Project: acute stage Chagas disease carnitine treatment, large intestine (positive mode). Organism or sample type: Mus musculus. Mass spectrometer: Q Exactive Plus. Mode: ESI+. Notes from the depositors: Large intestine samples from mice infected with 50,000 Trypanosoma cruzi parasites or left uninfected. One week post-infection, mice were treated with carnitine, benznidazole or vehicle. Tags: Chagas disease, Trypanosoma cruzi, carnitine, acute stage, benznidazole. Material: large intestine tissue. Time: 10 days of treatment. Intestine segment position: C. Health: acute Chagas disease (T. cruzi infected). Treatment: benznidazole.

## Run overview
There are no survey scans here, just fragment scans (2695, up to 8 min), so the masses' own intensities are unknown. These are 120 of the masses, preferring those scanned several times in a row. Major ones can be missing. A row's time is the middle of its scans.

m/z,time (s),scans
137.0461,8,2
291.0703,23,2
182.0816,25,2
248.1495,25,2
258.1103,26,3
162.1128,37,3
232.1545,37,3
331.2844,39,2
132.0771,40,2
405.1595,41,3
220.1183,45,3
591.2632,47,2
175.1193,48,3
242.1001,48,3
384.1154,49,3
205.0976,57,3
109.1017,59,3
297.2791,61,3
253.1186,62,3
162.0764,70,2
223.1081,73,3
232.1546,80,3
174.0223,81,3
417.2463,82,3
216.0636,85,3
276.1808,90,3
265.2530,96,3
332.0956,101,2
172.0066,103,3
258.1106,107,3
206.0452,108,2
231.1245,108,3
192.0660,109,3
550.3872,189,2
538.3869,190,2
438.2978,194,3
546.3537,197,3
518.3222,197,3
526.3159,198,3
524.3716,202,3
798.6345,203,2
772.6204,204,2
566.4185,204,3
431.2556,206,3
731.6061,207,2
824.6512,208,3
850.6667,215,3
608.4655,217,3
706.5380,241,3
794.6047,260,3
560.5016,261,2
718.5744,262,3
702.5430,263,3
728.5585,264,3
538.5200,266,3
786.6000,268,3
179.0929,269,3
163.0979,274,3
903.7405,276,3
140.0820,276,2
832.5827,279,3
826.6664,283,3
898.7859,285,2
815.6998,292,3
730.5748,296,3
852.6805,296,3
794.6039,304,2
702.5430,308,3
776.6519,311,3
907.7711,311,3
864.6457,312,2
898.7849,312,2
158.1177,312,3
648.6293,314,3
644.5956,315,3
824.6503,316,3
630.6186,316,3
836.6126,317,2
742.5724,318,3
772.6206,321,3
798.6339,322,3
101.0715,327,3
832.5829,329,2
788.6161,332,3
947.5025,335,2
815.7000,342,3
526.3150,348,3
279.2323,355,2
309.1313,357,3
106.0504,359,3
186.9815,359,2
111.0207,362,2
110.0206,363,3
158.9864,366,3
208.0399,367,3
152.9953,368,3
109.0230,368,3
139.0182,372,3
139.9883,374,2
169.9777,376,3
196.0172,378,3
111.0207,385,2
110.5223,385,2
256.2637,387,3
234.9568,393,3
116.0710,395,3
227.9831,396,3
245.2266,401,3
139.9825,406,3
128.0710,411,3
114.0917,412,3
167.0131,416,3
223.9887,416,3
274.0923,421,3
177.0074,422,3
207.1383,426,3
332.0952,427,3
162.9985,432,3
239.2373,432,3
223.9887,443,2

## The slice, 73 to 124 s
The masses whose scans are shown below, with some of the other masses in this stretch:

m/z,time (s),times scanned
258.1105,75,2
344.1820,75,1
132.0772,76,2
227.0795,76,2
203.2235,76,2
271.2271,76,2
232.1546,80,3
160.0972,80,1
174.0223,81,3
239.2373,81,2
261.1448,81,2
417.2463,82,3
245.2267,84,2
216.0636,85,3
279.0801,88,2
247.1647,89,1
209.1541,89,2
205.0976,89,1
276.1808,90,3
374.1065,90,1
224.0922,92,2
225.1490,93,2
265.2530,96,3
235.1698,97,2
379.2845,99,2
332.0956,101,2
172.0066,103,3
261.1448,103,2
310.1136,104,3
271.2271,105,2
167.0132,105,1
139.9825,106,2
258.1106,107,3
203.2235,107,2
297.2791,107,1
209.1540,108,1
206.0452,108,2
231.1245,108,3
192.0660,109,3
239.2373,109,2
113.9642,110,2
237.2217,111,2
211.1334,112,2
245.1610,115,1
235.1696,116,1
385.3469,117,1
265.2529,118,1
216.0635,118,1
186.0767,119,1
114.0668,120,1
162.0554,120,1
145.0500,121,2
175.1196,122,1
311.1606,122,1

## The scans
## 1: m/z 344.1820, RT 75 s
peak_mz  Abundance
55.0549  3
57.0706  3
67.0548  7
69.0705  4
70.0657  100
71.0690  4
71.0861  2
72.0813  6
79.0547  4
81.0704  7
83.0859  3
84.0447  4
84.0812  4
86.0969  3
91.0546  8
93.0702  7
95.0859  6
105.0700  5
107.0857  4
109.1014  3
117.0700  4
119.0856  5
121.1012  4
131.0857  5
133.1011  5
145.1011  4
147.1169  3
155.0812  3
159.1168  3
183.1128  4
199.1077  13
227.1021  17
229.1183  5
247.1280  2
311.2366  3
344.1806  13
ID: Likely Pro-Glu-Val, CC(C)C(NC(=O)C(CCC(=O)O)NC(=O)C1CCCN1)C(=O)O or a close isomer (C15H25N3O6, [M+H]+).
Peak formulas, by exact mass:
  67.0548: C5H7+
  69.0705: C5H9+
  70.0657: C4H8N+
  72.0813: C4H10N+
  79.0547: C6H7+
  81.0704: C6H9+
  84.0447: C4H6NO+
  91.0546: C7H7+
  93.0702: C7H9+
  95.0859: C7H11+
  105.0700: C8H9+
  107.0857: C8H11+
  119.0856: C9H11+
  121.1012: C9H13+
  131.0857: C10H11+
  133.1011: C10H13+
  145.1011: C11H13+
  183.1128: C9H15N2O2+
  199.1077: C9H15N2O3+
  227.1021: C10H15N2O4+
  229.1183: C10H17N2O4+
  344.1806: C15H26N3O6+ (precursor)

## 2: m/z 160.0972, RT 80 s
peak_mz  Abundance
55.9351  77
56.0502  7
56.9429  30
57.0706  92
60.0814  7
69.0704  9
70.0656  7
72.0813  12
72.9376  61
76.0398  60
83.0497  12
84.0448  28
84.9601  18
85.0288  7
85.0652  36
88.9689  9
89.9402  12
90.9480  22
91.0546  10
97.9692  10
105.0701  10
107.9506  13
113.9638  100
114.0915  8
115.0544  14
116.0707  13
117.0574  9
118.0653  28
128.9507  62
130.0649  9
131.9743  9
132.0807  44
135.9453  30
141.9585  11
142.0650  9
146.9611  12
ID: C7H14NO3+; most likely C7H13NO3 as [M+H]+. No structure assigned. Much of the strong signal is not assigned to this ion.

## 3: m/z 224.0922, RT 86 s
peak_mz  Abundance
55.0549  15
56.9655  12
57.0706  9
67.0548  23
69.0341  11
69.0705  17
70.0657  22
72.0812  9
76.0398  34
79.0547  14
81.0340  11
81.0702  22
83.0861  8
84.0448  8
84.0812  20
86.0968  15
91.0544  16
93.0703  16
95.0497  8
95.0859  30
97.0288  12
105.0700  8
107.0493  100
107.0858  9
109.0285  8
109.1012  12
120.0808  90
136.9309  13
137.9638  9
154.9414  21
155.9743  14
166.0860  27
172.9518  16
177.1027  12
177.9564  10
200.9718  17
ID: [M+H]+ of C11H13NO4; best candidate, uncertain: 2-[3-(4-hydroxyphenyl)propanoylamino]acetic acid, O=C(O)CNC(=O)CCc1ccc(O)cc1.
Candidates for C11H13NO4 [M+H]+, with the chance of each:
  2-[3-(4-hydroxyphenyl)propanoylamino]acetic acid, O=C(O)CNC(=O)CCc1ccc(O)cc1: 0.66
  not listed: 0.34
Peak formulas, by exact mass:
  55.0549: C4H7+
  57.0706: C4H9+
  67.0548: C5H7+
  69.0341: C4H5O+
  69.0705: C5H9+
  70.0657: C4H8N+
  72.0812: C4H10N+
  76.0398: C2H6NO2+
  79.0547: C6H7+
  81.0340: C5H5O+
  81.0702: C6H9+
  83.0861: C6H11+
  84.0448: C4H6NO+
  84.0812: C5H10N+
  91.0544: C7H7+
  93.0703: C7H9+
  95.0497: C6H7O+
  95.0859: C7H11+
  97.0288: C5H5O2+
  105.0700: C8H9+
  107.0493: C7H7O+
  107.0858: C8H11+
  109.0285: C6H5O2+
  109.1012: C8H13+
  120.0808: C8H10N+
  166.0860: C9H12NO2+

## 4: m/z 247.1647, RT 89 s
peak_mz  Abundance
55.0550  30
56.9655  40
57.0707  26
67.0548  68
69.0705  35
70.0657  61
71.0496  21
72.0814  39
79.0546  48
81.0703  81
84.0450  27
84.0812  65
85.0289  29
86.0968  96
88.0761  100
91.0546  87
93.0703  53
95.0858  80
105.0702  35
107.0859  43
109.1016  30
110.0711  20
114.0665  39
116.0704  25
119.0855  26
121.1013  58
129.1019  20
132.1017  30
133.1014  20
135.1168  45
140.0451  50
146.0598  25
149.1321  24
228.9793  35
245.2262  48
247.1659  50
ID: Best ion formula, uncertain: C11H23N2O4+. This ion alone may not settle the call.
Peak formulas, by exact mass:
  55.0550: C4H7+
  57.0707: C4H9+
  67.0548: C5H7+
  69.0705: C5H9+
  70.0657: C4H8N+
  71.0496: C4H7O+
  72.0814: C4H10N+
  79.0546: C6H7+
  81.0703: C6H9+
  84.0450: C4H6NO+
  84.0812: C5H10N+
  85.0289: C4H5O2+
  86.0968: C5H12N+
  88.0761: C4H10NO+
  91.0546: C7H7+
  93.0703: C7H9+
  95.0858: C7H11+
  105.0702: C8H9+
  107.0859: C8H11+
  109.1016: C8H13+
  116.0704: C5H10NO2+
  119.0855: C9H11+
  121.1013: C9H13+
  129.1019: C6H13N2O+
  132.1017: C6H14NO2+
  133.1014: C10H13+
  135.1168: C10H15+
  247.1659: C11H23N2O4+ (precursor)

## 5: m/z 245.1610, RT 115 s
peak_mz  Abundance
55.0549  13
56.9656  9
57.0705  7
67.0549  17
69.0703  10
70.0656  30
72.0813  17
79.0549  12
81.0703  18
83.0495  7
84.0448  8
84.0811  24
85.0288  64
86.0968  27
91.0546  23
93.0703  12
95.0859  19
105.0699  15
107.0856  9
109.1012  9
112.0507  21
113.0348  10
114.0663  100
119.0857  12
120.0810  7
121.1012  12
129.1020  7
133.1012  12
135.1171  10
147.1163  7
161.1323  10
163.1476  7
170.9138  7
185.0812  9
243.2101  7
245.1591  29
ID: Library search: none. Tentative formulas, best first: C10H21N4O3+, score 0.62. Top candidate: [M+H]+ of C10H20N4O3. Under C10H21N4O3+: assigned product ions: 129.1020 C6H13N2O+, 120.0810 C8H10N+, 114.0663 C4H8N3O+, 113.0348 C4H5N2O2+, 112.0507 C4H6N3O+, 109.1012 C8H13+, 107.0856 C8H11+, 105.0699 C8H9+, 95.0859 C7H11+, 93.0703 C7H9+, 91.0546 C7H7+, 86.0968 C5H12N+, 85.0288 C4H5O2+, 84.0811 C5H10N+, 84.0448 C4H6NO+, 83.0495 C5H7O+, 81.0703 C6H9+, 79.0549 C6H7+, 72.0813 C4H10N+, 70.0656 C4H8N+, 69.0703 C5H9+, 67.0549 C5H7+, 57.0705 C4H9+, 55.0549 C4H7+.

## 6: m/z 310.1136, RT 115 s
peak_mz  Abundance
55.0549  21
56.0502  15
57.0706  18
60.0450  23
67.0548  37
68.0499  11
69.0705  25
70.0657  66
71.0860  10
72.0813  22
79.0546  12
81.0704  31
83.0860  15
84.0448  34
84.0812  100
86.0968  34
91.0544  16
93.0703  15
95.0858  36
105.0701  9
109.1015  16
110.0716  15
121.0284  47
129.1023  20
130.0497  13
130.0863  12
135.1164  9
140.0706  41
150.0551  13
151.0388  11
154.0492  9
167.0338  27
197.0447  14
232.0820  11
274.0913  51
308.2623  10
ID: [M+H]+ of C11H19NO9; best candidate, uncertain: N-acetylneuraminate, CC(=O)NC1C(O)CC(O)(C(=O)O)OC1C(O)C(O)CO.
Candidates for C11H19NO9 [M+H]+, with the chance of each:
  N-acetylneuraminate, CC(=O)NC1C(O)CC(O)(C(=O)O)OC1C(O)C(O)CO: 0.66
  Aceneuramic acid, CC(=O)NC(C(O)CC(=O)C(=O)O)C(O)C(O)C(O)CO: 0.09
  not listed: 0.25
Peak formulas, by exact mass:
  55.0549: C4H7+
  56.0502: C3H6N+
  57.0706: C4H9+
  60.0450: C2H6NO+
  67.0548: C5H7+
  68.0499: C4H6N+
  69.0705: C5H9+
  70.0657: C4H8N+
  71.0860: C5H11+
  72.0813: C4H10N+
  79.0546: C6H7+
  81.0704: C6H9+
  83.0860: C6H11+
  84.0448: C4H6NO+
  84.0812: C5H10N+
  86.0968: C5H12N+
  91.0544: C7H7+
  93.0703: C7H9+
  95.0858: C7H11+
  105.0701: C8H9+
  109.1015: C8H13+
  121.0284: C7H5O2+
  130.0497: C5H8NO3+
  130.0863: C6H12NO2+
  135.1164: C10H15+
  140.0706: C7H10NO2+
  150.0551: C8H8NO2+
  151.0388: C8H7O3+
  167.0338: C8H7O4+
  197.0447: C9H9O5+
  232.0820: C9H14NO6+

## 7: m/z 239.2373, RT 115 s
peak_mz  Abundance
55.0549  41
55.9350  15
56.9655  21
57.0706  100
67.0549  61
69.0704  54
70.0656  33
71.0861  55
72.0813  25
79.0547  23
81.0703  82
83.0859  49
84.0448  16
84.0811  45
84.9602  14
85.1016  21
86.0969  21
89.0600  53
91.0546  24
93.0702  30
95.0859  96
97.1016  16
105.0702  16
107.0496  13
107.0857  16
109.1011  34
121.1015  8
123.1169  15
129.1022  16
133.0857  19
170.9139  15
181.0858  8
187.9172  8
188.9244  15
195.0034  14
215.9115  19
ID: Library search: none. No formula scored well. Low-mass fragments fit 123.1169 C9H15+, 109.1011 C8H13+, 97.1016 C7H13+, 95.0859 C7H11+, 85.1016 C6H13+, 83.0859 C6H11+, 81.0703 C6H9+, 71.0861 C5H11+, 69.0704 C5H9+, 67.0549 C5H7+, 57.0706 C4H9+, 55.0549 C4H7+.

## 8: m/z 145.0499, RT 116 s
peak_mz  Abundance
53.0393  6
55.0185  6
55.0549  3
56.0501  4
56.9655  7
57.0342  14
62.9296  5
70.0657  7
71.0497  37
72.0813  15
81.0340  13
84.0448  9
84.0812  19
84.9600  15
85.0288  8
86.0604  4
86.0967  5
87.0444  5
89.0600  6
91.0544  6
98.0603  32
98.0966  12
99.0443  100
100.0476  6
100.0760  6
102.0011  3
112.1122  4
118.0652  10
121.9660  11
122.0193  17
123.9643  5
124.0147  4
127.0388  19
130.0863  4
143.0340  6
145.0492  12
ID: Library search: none. No formula scored well. Precursor loses H2O to 127.0388, CH2O2 to 99.0443, CH2O2 + H2O to 81.0340, C2H2O3 to 71.0497. Low-mass fragments fit 99.0443 C5H7O2+, 91.0544 C7H7+, 89.0600 C4H9O2+, 85.0288 C4H5O2+, 84.0448 C4H6NO+, 81.0340 C5H5O+, 71.0497 C4H7O+, 57.0342 C3H5O+, 55.0185 C3H3O+, 53.0393 C4H5+.

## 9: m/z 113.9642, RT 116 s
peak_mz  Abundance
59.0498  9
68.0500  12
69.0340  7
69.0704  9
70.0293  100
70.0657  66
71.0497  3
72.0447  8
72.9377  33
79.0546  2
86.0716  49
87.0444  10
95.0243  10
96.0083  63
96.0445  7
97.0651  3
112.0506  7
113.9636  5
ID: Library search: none. No formula scored well.

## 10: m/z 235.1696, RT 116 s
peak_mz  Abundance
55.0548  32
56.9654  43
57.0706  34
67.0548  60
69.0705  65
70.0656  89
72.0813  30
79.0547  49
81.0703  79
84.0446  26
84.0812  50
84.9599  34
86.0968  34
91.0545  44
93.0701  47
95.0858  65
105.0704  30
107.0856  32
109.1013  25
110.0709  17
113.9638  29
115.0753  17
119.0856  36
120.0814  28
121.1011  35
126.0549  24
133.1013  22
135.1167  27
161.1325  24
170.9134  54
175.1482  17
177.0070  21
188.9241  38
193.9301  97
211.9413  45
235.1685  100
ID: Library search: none. No formula scored well. Precursor loses C2H4O2 to 175.1482. Low-mass fragments fit 161.1325 C12H17+, 135.1167 C10H15+, 133.1013 C10H13+, 121.1011 C9H13+, 119.0856 C9H11+, 109.1013 C8H13+, 107.0856 C8H11+, 105.0704 C8H9+, 95.0858 C7H11+, 93.0701 C7H9+, 91.0545 C7H7+, 86.0968 C5H12N+, 84.0812 C5H10N+, 81.0703 C6H9+, 79.0547 C6H7+, 72.0813 C4H10N+, 70.0656 C4H8N+, 69.0705 C5H9+, 67.0548 C5H7+, 57.0706 C4H9+, 55.0548 C4H7+.

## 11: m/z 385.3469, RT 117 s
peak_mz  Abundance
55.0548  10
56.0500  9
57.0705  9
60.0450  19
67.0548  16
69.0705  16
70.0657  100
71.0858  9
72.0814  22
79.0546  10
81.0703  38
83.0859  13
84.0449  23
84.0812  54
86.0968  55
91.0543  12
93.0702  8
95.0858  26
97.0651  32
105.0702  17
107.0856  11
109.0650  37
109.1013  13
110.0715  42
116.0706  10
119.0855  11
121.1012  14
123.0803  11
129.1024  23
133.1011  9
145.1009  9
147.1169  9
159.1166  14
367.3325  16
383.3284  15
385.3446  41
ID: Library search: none. No formula scored well. Low-mass fragments fit 159.1166 C12H15+, 147.1169 C11H15+, 145.1009 C11H13+, 133.1011 C10H13+, 121.1012 C9H13+, 119.0855 C9H11+, 116.0706 C5H10NO2+, 110.0715 C5H8N3+, 109.1013 C8H13+, 109.0650 C7H9O+, 107.0856 C8H11+, 105.0702 C8H9+, 97.0651 C6H9O+, 95.0858 C7H11+, 93.0702 C7H9+, 91.0543 C7H7+, 86.0968 C5H12N+, 84.0812 C5H10N+, 84.0449 C4H6NO+, 83.0859 C6H11+, 81.0703 C6H9+, 79.0546 C6H7+, 72.0814 C4H10N+, 71.0858 C5H11+, 70.0657 C4H8N+, 69.0705 C5H9+, 67.0548 C5H7+, 60.0450 C2H6NO+, 57.0705 C4H9+, 56.0500 C3H6N+, 55.0548 C4H7+.

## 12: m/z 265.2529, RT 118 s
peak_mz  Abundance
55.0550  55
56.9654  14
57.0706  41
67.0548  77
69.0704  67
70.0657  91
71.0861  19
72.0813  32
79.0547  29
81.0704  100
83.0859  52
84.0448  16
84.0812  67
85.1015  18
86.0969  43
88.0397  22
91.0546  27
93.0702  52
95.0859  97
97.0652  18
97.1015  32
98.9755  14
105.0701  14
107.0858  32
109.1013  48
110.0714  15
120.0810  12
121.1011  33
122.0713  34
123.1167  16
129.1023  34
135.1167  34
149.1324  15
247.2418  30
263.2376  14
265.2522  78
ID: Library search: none. No formula scored well. Precursor loses H2O to 247.2418. Low-mass fragments fit 149.1324 C11H17+, 135.1167 C10H15+, 123.1167 C9H15+, 121.1011 C9H13+, 109.1013 C8H13+, 107.0858 C8H11+, 97.1015 C7H13+, 97.0652 C6H9O+, 95.0859 C7H11+, 93.0702 C7H9+, 85.1015 C6H13+, 83.0859 C6H11+, 81.0704 C6H9+, 79.0547 C6H7+, 71.0861 C5H11+, 69.0704 C5H9+, 67.0548 C5H7+, 57.0706 C4H9+, 55.0550 C4H7+.

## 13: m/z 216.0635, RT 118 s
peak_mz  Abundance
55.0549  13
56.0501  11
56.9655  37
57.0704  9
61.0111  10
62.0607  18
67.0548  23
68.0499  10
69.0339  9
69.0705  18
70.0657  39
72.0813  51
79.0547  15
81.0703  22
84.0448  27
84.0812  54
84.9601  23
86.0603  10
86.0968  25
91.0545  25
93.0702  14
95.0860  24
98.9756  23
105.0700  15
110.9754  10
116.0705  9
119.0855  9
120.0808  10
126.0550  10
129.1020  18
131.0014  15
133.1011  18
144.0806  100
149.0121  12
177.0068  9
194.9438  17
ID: Best ion formula, uncertain: C5H15NO6P+. The call may need more than this one scan.
Peak formulas, by exact mass:
  55.0549: C4H7+
  56.0501: C3H6N+
  57.0704: C4H9+
  62.0607: C2H8NO+
  67.0548: C5H7+
  68.0499: C4H6N+
  69.0339: C4H5O+
  69.0705: C5H9+
  70.0657: C4H8N+
  72.0813: C4H10N+
  84.0448: C4H6NO+
  84.0812: C5H10N+
  86.0603: C4H8NO+
  86.0968: C5H12N+
  116.0705: C5H10NO2+

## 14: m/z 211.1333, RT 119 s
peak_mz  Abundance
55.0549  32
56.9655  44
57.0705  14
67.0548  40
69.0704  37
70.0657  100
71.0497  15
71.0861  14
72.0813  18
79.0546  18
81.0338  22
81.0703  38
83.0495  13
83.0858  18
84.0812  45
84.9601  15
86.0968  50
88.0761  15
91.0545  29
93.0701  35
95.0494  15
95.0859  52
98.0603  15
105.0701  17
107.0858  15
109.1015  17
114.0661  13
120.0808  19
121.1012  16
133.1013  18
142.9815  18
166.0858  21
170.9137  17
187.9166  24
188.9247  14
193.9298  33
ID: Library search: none. No formula scored well. Low-mass fragments fit 133.1013 C10H13+, 121.1012 C9H13+, 109.1015 C8H13+, 107.0858 C8H11+, 105.0701 C8H9+, 95.0859 C7H11+, 95.0494 C6H7O+, 93.0701 C7H9+, 91.0545 C7H7+, 88.0761 C4H10NO+, 86.0968 C5H12N+, 83.0858 C6H11+, 83.0495 C5H7O+, 81.0703 C6H9+, 81.0338 C5H5O+, 79.0546 C6H7+, 72.0813 C4H10N+, 71.0861 C5H11+, 71.0497 C4H7O+, 69.0704 C5H9+, 67.0548 C5H7+, 57.0705 C4H9+, 55.0549 C4H7+.

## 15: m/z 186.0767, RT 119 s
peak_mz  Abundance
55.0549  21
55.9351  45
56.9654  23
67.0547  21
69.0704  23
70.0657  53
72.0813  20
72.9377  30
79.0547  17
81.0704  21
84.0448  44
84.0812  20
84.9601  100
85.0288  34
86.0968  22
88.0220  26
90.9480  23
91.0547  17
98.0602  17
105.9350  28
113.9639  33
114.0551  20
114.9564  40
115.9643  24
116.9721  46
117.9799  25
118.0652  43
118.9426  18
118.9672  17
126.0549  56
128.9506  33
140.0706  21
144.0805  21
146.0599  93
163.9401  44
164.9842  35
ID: Best ion formula, uncertain: C8H12NO4+. A better scan would help confirm this. Much of the strong signal is not assigned to this ion.

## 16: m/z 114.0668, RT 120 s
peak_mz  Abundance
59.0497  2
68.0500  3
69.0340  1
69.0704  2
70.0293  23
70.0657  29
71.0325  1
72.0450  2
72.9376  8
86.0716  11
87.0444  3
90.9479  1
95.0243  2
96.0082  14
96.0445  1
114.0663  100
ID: Best ion formula, uncertain: C4H8N3O+.

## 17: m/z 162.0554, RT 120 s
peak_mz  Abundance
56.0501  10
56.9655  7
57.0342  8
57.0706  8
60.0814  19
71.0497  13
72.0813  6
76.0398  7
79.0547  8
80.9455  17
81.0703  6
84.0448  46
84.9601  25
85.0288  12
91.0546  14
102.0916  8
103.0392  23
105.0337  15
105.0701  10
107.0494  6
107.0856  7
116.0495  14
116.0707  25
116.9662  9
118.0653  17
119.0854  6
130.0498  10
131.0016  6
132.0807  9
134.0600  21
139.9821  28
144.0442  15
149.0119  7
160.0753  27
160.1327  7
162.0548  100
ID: Best ion formula, uncertain: C9H8NO2+.

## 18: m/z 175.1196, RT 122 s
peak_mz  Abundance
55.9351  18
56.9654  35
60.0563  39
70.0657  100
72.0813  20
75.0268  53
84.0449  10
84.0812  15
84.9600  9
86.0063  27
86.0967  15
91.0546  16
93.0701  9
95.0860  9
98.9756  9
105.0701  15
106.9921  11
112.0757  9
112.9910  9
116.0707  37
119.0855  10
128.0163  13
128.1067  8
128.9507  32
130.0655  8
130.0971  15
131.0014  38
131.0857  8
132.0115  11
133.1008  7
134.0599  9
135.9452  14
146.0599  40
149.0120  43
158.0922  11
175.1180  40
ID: [M+H]+ of C6H14N4O2; a weak lead is Arginine, NC(N)=NCCCC(N)C(=O)O or something close to it.

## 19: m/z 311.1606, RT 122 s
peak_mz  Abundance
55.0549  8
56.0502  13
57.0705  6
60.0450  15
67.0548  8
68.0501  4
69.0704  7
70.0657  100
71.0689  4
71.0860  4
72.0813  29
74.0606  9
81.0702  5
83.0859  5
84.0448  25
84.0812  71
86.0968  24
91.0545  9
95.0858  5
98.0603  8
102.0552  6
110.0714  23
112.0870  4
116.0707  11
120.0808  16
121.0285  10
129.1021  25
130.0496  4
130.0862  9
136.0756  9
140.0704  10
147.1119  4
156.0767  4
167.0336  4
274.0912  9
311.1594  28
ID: Best ion formula, uncertain: C15H23N2O5+. The call may need more than this one scan.
Peak formulas, by exact mass:
  55.0549: C4H7+
  56.0502: C3H6N+
  57.0705: C4H9+
  60.0450: C2H6NO+
  67.0548: C5H7+
  69.0704: C5H9+
  70.0657: C4H8N+
  71.0860: C5H11+
  72.0813: C4H10N+
  74.0606: C3H8NO+
  81.0702: C6H9+
  83.0859: C6H11+
  84.0448: C4H6NO+
  84.0812: C5H10N+
  86.0968: C5H12N+
  91.0545: C7H7+
  95.0858: C7H11+
  98.0603: C5H8NO+
  102.0552: C4H8NO2+
  116.0707: C5H10NO2+
  120.0808: C8H10N+
  121.0285: C7H5O2+
  129.1021: C6H13N2O+
  130.0862: C6H12NO2+
  136.0756: C8H10NO+
  140.0704: C7H10NO2+
  167.0336: C8H7O4+
  311.1594: C15H23N2O5+ (precursor)

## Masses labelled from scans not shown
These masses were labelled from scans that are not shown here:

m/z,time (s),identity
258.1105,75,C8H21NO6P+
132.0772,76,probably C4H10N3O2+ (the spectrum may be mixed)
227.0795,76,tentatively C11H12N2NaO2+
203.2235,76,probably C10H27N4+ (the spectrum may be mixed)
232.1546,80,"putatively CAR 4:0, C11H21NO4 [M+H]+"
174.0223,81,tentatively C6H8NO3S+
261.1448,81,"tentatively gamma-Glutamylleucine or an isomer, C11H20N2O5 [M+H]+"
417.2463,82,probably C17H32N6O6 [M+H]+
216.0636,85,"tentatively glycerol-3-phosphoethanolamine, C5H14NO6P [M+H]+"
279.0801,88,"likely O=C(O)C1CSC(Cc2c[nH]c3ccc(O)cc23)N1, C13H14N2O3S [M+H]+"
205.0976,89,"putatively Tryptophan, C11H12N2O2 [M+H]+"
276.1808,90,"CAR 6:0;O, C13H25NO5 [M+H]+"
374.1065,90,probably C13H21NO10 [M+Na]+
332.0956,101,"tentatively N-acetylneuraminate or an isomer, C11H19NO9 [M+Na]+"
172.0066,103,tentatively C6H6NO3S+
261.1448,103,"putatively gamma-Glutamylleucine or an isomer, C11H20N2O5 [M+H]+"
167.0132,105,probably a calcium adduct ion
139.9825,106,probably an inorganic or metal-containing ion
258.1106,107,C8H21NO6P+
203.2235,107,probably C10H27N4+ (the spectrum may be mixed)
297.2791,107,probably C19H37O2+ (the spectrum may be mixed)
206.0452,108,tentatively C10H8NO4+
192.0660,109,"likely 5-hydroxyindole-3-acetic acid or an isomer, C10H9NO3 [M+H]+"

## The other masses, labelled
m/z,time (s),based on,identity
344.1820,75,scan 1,"likely Pro-Glu-Val or an isomer, C15H25N3O6 [M+H]+"
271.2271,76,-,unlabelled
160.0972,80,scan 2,probably C7H13NO3 [M+H]+ (the spectrum may be mixed)
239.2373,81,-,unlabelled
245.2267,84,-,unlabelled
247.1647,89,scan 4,tentatively C11H23N2O4+
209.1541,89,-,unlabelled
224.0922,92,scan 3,"tentatively 2-[3-(4-hydroxyphenyl)propanoylamino]acetic acid, C11H13NO4 [M+H]+"
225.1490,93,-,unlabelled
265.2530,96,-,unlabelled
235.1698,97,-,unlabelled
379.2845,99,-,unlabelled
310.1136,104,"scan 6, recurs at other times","tentatively N-acetylneuraminate, C11H19NO9 [M+H]+ (perhaps background, or a peak's tail)"
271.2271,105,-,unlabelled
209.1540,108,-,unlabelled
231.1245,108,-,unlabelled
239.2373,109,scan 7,unlabelled
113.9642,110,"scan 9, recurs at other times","unlabelled (perhaps background, or a peak's tail)"
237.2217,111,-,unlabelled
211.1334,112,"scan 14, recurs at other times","unlabelled (perhaps background, or a peak's tail)"
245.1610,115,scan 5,unlabelled
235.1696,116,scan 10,unlabelled
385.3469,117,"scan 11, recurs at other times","unlabelled (perhaps background, or a peak's tail)"
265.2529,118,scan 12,unlabelled
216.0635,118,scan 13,tentatively C5H15NO6P+
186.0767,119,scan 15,tentatively C8H12NO4+ (the spectrum may be mixed)
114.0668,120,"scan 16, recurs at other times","tentatively C4H8N3O+ (perhaps background, or a peak's tail)"
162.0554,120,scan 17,tentatively C9H8NO2+
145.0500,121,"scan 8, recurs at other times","unlabelled (perhaps background, or a peak's tail)"
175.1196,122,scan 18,"tentatively Arginine or an isomer, C6H14N4O2 [M+H]+"
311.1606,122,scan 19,tentatively C15H23N2O5+